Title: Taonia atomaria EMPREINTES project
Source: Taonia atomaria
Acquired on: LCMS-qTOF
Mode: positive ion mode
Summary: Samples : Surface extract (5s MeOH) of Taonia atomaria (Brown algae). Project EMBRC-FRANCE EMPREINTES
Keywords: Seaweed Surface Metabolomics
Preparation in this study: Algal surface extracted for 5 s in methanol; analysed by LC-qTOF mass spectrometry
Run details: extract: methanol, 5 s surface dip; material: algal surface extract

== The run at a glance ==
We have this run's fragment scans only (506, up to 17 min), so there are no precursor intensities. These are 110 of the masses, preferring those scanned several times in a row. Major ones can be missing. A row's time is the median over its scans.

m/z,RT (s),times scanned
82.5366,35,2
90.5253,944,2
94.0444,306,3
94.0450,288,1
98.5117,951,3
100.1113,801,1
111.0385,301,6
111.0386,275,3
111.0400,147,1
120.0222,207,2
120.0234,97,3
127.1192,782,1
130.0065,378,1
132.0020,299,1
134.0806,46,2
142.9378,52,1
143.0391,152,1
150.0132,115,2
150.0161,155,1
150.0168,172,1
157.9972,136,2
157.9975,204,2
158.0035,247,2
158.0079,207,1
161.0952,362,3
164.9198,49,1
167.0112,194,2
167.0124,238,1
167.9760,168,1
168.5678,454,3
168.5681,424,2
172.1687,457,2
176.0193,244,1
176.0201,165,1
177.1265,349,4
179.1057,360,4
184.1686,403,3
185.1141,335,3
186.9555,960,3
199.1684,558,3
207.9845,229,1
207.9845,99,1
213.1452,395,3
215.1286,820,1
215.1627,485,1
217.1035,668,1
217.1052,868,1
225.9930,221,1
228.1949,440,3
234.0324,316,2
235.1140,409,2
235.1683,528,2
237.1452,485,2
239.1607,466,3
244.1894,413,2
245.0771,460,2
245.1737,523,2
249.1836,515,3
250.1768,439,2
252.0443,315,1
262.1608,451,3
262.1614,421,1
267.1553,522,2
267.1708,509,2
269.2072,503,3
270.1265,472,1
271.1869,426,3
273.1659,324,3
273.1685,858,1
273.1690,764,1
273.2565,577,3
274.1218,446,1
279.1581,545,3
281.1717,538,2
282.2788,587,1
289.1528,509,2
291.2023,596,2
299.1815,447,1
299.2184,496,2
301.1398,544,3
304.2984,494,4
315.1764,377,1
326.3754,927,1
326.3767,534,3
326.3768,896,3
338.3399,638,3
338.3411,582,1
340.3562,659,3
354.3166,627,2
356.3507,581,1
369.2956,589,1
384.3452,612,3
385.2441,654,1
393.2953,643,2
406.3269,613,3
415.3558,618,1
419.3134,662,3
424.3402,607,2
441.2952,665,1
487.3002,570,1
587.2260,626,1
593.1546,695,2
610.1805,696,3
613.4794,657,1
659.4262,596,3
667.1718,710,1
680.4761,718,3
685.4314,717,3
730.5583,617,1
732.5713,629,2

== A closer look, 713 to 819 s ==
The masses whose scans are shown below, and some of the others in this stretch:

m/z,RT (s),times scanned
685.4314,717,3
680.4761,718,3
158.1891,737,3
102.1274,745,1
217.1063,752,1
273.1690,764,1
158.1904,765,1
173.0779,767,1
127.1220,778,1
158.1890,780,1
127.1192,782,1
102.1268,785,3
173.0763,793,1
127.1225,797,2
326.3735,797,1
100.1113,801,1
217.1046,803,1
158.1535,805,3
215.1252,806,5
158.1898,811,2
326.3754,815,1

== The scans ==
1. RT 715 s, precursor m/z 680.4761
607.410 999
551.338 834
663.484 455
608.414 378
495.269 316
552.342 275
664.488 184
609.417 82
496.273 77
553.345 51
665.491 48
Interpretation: Best ion formula, uncertain: C42H67NO4P+. This scan alone may not settle the call.

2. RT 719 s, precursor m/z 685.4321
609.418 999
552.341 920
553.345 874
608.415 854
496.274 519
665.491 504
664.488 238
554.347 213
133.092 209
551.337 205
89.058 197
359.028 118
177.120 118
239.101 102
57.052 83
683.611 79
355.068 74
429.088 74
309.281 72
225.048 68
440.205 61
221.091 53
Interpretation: Likely Tris(2,4-di-tert-butylphenyl)phosphate, CC(C)(C)c1ccc(OP(=O)(Oc2ccc(C(C)(C)C)cc2C(C)(C)C)Oc2ccc(C(C)(C)C)cc2C(C)(C)C)c(C(C)(C)C)c1 (C42H63O4P, [M+Na]+). Class: Organic phosphoric acids and derivatives. Another ion of the same compound would help confirm this.
Fragment ions: 221.091: C7H19NaO4P+

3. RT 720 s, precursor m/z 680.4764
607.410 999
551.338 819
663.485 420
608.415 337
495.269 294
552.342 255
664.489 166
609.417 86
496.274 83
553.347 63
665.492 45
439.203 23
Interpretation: Appears at about the same time as scan 2, and together they fit one molecule, C42H63O4P, as [M+Na]+ there and [M+NH4]+ here. So this ion is probably C42H67NO4P+.

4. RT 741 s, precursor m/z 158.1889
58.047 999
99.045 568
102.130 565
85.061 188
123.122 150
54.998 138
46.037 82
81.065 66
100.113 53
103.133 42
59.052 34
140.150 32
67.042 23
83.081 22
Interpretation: Unassigned.

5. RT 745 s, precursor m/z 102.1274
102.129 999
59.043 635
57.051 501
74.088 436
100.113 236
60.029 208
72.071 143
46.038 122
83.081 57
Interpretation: Best ion formula, uncertain: C6H16N+. Much of the strong signal is not assigned to this ion.

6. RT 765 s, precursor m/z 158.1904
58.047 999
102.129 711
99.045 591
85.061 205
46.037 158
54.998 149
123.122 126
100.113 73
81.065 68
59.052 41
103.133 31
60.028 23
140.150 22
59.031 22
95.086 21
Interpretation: Precursor loses C4H8 to 102.129. Small ions: 100.113 C6H14N+.

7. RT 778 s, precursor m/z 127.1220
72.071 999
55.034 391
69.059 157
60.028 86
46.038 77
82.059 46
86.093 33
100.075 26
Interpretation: Best ion formula, uncertain: C7H15N2+. Much of the strong signal is not assigned to this ion.

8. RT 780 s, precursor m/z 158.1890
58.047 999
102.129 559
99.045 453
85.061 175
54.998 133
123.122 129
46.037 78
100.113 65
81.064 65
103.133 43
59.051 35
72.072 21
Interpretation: No confident match or formula.

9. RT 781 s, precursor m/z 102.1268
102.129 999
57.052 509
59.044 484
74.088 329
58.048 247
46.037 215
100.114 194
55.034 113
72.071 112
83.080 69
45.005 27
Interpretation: Best ion formula, uncertain: C6H16N+. Much of the strong signal is not assigned to this ion.

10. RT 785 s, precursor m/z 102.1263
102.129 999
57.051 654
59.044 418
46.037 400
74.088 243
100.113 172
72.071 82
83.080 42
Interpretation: Best ion formula, uncertain: C6H16N+. Much of the strong signal is not assigned to this ion.

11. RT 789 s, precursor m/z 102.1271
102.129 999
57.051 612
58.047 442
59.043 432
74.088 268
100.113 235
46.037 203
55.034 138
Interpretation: Best ion formula, uncertain: C6H16N+. Much of the strong signal is not assigned to this ion.

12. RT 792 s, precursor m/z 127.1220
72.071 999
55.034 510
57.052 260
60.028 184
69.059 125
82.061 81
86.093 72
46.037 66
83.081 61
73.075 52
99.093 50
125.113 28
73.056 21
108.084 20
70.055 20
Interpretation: Best ion formula, uncertain: C7H15N2+. This scan alone may not settle the call. Much of the strong signal is not assigned to this ion.

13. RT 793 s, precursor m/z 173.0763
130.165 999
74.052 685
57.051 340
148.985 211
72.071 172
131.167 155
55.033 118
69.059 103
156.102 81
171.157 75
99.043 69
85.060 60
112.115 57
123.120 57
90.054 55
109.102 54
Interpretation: Not annotated.

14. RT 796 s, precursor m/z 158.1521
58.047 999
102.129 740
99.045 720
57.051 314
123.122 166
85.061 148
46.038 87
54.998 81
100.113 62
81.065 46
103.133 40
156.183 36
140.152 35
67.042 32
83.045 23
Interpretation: Small ions: 100.113 C6H14N+.

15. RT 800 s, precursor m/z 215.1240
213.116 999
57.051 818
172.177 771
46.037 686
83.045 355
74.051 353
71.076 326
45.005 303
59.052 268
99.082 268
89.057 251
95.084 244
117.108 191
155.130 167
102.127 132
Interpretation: Small ions: 99.082 C6H11O+.

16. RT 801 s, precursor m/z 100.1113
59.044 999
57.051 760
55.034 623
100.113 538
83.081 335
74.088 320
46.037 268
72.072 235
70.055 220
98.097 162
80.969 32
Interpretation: Best ion formula, uncertain: C6H14N+. Much of the strong signal is not assigned to this ion.

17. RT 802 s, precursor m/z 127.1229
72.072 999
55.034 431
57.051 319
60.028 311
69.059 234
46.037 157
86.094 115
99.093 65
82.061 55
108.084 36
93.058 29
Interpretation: Best ion formula, uncertain: C7H15N2+. Much of the strong signal is not assigned to this ion.

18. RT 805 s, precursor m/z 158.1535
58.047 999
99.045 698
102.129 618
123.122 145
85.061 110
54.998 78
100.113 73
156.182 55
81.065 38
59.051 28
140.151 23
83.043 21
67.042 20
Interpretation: The ion is C9H20NO+. This scan alone may not settle the call.

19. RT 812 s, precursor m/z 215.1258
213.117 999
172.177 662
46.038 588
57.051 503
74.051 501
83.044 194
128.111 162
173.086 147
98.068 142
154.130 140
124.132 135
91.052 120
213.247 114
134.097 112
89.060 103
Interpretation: Small ions: 134.097 C9H12N+, 89.060 C4H9O2+.

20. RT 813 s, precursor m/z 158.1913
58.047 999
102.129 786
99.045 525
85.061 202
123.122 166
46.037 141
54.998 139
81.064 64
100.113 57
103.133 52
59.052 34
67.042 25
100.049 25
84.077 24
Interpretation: Precursor loses C4H8 to 102.129. Small ions: 100.113 C6H14N+.

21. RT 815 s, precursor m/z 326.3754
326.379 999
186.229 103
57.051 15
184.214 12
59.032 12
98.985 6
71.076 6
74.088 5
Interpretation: Best ion formula, uncertain: C22H48N+. This scan alone may not settle the call.

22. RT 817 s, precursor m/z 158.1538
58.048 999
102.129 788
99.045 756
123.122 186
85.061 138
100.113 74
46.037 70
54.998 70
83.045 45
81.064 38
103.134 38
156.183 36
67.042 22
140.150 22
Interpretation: Best ion formula, uncertain: C9H20NO+. This scan alone may not settle the call.

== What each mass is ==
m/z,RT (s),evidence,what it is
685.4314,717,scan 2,"likely Tris(2,4-di-tert-butylphenyl)phosphate, C42H63O4P [M+Na]+, usually a lab contaminant"
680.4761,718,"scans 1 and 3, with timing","probably [M+NH4]+ of the molecule that gives 685.4314 (likely Tris(2,4-di-tert-butylphenyl)phosphate), usually a lab contaminant"
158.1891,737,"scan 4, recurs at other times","unknown (perhaps background, or a peak's tail)"
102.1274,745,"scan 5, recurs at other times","tentatively C6H16N+ (the spectrum may be mixed) (perhaps background, or a peak's tail)"
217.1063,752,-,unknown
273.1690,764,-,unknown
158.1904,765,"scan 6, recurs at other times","unknown (perhaps background, or a peak's tail)"
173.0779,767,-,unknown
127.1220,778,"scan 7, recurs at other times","tentatively C7H15N2+ (the spectrum may be mixed) (perhaps background, or a peak's tail)"
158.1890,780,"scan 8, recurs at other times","unknown (perhaps background, or a peak's tail)"
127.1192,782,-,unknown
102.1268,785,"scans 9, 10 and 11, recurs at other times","tentatively C6H16N+ (the spectrum may be mixed) (perhaps background, or a peak's tail)"
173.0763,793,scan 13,unknown
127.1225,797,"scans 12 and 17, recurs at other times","tentatively C7H15N2+ (the spectrum may be mixed) (perhaps background, or a peak's tail)"
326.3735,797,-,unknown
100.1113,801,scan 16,tentatively C6H14N+ (the spectrum may be mixed)
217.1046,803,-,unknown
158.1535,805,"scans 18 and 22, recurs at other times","probably C9H20NO+ (perhaps background, or a peak's tail)"
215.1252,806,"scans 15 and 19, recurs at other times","unknown (perhaps background, or a peak's tail)"
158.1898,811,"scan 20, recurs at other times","unknown (perhaps background, or a peak's tail)"
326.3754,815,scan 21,tentatively C22H48N+

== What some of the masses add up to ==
- At 717 s, 2 masses probably come from one molecule, likely Tris(2,4-di-tert-butylphenyl)phosphate (C42H63O4P), usually a lab contaminant: 685.4314 [M+Na]+ and 680.4761 [M+NH4]+.